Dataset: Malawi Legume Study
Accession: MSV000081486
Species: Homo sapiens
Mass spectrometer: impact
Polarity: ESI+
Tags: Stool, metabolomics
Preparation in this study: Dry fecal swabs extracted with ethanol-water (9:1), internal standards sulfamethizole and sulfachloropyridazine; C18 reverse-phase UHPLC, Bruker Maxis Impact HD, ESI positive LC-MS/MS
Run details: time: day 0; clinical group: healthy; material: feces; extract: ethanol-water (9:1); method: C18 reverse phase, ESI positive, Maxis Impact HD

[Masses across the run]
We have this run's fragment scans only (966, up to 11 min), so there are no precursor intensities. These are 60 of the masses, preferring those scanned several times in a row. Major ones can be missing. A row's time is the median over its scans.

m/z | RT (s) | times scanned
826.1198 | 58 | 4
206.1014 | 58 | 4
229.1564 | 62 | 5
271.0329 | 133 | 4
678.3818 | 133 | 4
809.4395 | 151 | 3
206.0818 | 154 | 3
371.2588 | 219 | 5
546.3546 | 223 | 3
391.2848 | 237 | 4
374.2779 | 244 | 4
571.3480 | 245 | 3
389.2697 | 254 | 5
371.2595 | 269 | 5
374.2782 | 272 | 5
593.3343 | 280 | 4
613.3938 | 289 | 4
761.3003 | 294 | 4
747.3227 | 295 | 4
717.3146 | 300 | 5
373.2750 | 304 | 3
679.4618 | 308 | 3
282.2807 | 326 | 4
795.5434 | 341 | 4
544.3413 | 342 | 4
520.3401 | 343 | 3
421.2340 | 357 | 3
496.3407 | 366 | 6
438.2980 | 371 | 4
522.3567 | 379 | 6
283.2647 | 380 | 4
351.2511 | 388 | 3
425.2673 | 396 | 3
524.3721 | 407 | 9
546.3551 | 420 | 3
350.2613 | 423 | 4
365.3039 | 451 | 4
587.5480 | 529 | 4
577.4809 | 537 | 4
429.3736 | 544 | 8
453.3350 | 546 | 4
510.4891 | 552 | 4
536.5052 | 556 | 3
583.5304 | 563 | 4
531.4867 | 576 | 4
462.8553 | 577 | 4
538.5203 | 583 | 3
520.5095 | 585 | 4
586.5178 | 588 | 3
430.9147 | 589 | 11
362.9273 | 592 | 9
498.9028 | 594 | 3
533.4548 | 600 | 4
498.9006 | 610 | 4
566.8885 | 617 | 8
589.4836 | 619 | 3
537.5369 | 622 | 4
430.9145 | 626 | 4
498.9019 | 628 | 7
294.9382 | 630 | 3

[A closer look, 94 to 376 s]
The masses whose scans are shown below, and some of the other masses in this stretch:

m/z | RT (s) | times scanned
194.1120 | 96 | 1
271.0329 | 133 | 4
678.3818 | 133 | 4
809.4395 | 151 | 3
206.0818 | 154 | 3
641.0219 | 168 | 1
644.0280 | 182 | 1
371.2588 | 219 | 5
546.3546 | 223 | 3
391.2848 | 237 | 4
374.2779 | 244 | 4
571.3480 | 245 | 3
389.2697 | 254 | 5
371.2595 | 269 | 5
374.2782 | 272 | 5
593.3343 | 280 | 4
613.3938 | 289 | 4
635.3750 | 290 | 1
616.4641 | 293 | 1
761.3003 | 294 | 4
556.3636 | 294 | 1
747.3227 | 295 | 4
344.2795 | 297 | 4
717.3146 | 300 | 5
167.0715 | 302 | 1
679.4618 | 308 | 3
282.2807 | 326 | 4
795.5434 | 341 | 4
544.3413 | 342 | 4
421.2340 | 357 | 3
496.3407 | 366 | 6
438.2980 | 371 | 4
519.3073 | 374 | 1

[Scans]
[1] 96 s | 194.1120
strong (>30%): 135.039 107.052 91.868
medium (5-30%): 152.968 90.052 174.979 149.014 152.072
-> Neutral losses: C3H9N to 135.039. No formula scored well. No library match.

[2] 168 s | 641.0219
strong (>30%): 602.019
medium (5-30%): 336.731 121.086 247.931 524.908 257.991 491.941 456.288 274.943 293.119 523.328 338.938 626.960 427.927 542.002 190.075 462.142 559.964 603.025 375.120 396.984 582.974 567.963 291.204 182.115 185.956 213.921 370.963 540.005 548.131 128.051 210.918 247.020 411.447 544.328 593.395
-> Small ions: 128.051 C9H6N+, 121.086 C5H13O3+. No formula scored well. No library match.

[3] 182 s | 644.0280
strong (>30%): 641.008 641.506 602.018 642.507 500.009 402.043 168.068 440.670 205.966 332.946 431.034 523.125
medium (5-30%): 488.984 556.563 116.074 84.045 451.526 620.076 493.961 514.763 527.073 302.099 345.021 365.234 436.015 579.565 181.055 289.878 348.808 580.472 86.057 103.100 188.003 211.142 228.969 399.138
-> Neutral losses: C2H2O to 602.018. Small ions: 84.045 C4H6NO+. No formula scored well. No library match.

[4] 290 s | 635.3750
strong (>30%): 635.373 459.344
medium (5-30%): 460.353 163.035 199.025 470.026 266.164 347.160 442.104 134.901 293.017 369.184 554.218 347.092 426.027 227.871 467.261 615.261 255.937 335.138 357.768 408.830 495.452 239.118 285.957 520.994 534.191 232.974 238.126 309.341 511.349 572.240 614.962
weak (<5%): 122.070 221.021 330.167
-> Tentative composition C33H56NaO10+. A better scan would help confirm this.

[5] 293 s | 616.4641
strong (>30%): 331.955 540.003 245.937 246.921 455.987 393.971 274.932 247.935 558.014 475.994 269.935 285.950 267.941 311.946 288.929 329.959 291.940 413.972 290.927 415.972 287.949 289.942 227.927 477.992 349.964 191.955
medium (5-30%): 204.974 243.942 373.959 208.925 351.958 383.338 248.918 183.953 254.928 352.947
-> Tentative composition C30H66NO11+. A better scan would help confirm this. Much of the strong signal is not assigned to this ion.

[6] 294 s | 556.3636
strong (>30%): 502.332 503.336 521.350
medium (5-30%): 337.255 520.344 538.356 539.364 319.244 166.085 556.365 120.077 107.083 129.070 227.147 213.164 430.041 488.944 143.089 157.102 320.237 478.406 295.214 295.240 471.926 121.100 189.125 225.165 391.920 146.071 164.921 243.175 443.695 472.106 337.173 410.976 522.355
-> [M+H]+ of C33H49NO6; best candidate, uncertain: Phe-CA, CC(CCC(=O)NC(Cc1ccccc1)C(=O)O)C1CCC2C3C(O)CC4CC(O)CCC4(C)C3CC(O)C12C.
Assigned peaks: m/z 121.100 C9H13+; m/z 129.070 C10H9+; m/z 157.102 C12H13+; m/z 213.164 C16H21+; m/z 225.165 C17H21+; m/z 243.175 C17H23O+; m/z 319.244 C24H31+; m/z 320.237 C23H30N+; m/z 337.255 C24H33O+; m/z 502.332 C33H44NO3+ loss of 3 H2O; m/z 503.336 C30H47O6+ loss of C3H3N; m/z 520.344 C33H46NO4+ loss of 2 H2O; m/z 538.356 C33H48NO5+ loss of H2O; m/z 556.365 C33H50NO6+ (precursor)
Candidates for C33H49NO6 [M+H]+, with the chance of each: Phe-CA, CC(CCC(=O)NC(Cc1ccccc1)C(=O)O)C1CCC2C3C(O)CC4CC(O)CCC4(C)C3CC(O)C12C 0.55; CC(CCC(=O)c1ccccc1CC(N)C(=O)O)C1CCC2C3C(O)CC4CC(O)CCC4(C)C3CC(O)C12C 0.05; COC(=O)C(NC(=O)CCC(C)C1CCC2C3C(O)CC4CC(O)CCC4(C)C3CC(O)C12C)c1ccccc1 0.04; something else 0.36

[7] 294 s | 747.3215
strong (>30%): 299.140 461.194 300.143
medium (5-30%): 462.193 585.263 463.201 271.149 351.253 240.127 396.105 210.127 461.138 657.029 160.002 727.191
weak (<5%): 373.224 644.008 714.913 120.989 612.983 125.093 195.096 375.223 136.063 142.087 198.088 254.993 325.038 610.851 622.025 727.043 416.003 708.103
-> Tentative composition C39H47N4O11+. A better scan would help confirm this.
Assigned peaks: m/z 142.087 C7H12NO2+; m/z 198.088 C8H12N3O3+; m/z 210.127 C15H16N+; m/z 299.140 C17H19N2O3+; m/z 375.223 C16H31N4O6+; m/z 461.138 C25H21N2O7+; m/z 462.193 C27H28NO6+; m/z 585.263 C34H37N2O7+
Candidates for C39H46N4O11 [M+H]+, with the chance of each: C=CC1=C(C)C(=Cc2[nH]c(Cc3[nH]c(C=C4NC(=O)C(C)=C4C=C)c(C)c3CCC(=O)OCC3OC(O)C(O)C(O)C3O)c(CCC(=O)O)c2C)NC1=O 0.25; C=CC1=C(C)C(=Cc2[nH]c(Cc3[nH]c(C=C4NC(=O)C(C)=C4C=C)c(C)c3CCC(=O)O)c(CCC(=O)OC3OC(CO)C(O)C(O)C3O)c2C)NC1=O 0.05; something else 0.70

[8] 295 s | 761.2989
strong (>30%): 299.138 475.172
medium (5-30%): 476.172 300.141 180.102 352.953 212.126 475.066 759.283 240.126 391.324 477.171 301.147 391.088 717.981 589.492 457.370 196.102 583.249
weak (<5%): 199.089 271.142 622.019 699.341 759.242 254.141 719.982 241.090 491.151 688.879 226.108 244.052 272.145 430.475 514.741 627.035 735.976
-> Tentative composition C39H45N4O12+. A better scan would help confirm this.
Assigned peaks: m/z 180.102 C10H14NO2+; m/z 212.126 C6H18N3O5+; m/z 226.108 C11H16NO4+; m/z 254.141 C13H20NO4+; m/z 271.142 C11H19N4O4+; m/z 491.151 C31H23O6+
Candidates for C39H44N4O12 [M+H]+, with the chance of each: Bilirubin glucuronide, C=CC1=C(C)C(=Cc2[nH]c(Cc3[nH]c(C=C4NC(=O)C(C)=C4C=C)c(C)c3CCC(=O)O)c(CCC(=O)OC3OC(C(=O)O)C(O)C(O)C3O)c2C)NC1=O 0.17; mono(glucosyluronic acid)bilirubin, C=CC1=C(C)C(=Cc2[nH]c(Cc3[nH]c(C=C4NC(=O)C(C)=C4C=C)c(C)c3CCC(=O)OC3OC(C(=O)O)C(O)C(O)C3O)c(CCC(=O)O)c2C)NC1=O 0.10; C=CC1=C(C)C(=Cc2[nH]c(Cc3[nH]c(C=C4NC(=O)C(C)=C4C=C)c(C)c3CCC(=O)O)c(CCC(=O)OC3C(O)OC(C(=O)O)C(O)C3O)c2C)NC1=O 0.05; something else 0.68

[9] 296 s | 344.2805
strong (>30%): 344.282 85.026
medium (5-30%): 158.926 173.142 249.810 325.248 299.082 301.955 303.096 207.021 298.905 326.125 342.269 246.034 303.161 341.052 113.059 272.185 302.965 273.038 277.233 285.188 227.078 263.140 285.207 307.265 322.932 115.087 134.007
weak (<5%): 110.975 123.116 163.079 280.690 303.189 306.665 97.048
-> Tentative composition C19H38NO4+.

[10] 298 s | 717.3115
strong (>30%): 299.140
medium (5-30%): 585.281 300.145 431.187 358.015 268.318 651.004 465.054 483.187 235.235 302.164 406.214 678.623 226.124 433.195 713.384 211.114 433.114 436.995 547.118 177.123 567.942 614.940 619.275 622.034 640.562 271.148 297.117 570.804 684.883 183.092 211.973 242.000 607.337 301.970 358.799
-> Likely formula C38H44N4O10 ([M+H]+, ion C38H45N4O10+). A better scan would help confirm this.
Assigned peaks: m/z 177.123 C7H17N2O3+; m/z 183.092 C12H11N2+; m/z 226.124 C15H16NO+; m/z 271.148 C21H19+; m/z 299.140 C17H19N2O3+; m/z 406.214 C24H28N3O3+; m/z 465.054 C22H13N2O10+; m/z 585.281 C31H41N2O9+; m/z 619.275 C33H39N4O8+ loss of C5H6O2
Candidates for C38H44N4O10 [M+H]+, with the chance of each: C=CC1=C(C)C(=Cc2[nH]c(Cc3[nH]c(C=C4NC(=O)C(C)=C4C=C)c(C)c3CCC(=O)O)c(CCC(=O)OC3OCC(O)C(O)C3O)c2C)NC1=O 0.25; C=CC1=C(C)C(=Cc2[nH]c(Cc3[nH]c(C=C4NC(=O)C(C)=C4C=C)c(C)c3CCC(=O)O)c(CCC(=O)OC3C(O)OCC(O)C3O)c2C)NC1=O (in silico) 0.03; something else 0.72

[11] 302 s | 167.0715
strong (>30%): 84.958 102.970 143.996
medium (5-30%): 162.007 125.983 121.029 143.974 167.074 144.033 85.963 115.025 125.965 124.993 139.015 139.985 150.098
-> Tentative composition C9H11O3+. A better scan would help confirm this. Much of the strong signal is not assigned to this ion.

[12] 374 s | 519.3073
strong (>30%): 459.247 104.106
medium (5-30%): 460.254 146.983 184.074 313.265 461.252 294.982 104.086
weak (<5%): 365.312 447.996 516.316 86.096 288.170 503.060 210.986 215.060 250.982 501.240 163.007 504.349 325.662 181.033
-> Tentative composition C24H49NaO8P+.
Assigned peaks: m/z 146.983 C2H5NaO4P+; m/z 459.247 C21H41NaO7P+ loss of C3H8O

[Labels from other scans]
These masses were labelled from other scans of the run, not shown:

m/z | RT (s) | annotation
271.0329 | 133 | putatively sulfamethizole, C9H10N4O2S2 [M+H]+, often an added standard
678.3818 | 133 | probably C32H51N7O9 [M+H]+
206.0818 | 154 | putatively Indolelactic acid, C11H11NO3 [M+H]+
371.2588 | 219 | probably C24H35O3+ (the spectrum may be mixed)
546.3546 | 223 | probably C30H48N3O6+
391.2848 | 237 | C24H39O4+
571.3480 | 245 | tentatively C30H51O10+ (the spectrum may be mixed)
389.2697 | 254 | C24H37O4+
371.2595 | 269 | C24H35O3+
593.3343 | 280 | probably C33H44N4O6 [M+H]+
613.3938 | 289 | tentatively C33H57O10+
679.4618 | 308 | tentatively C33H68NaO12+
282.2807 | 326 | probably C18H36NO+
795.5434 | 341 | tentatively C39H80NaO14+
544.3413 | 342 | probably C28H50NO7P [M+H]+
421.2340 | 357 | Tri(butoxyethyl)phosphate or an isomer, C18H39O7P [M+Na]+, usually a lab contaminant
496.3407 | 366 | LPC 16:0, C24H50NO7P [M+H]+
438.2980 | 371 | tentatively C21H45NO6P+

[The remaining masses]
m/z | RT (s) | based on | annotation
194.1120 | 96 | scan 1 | unassigned
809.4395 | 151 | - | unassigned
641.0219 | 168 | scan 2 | unassigned
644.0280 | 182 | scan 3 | unassigned
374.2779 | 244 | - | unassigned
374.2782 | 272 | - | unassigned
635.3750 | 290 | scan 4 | tentatively C33H56NaO10+
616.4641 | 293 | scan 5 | tentatively C30H66NO11+ (the spectrum may be mixed)
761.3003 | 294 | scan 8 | tentatively C39H45N4O12+
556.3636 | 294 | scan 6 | tentatively Phe-CA, C33H49NO6 [M+H]+
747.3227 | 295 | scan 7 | tentatively C39H47N4O11+
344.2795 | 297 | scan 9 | tentatively C19H38NO4+
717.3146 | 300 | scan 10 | probably C38H44N4O10 [M+H]+
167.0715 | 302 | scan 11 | tentatively C9H11O3+ (the spectrum may be mixed)
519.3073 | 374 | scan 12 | tentatively C24H49NaO8P+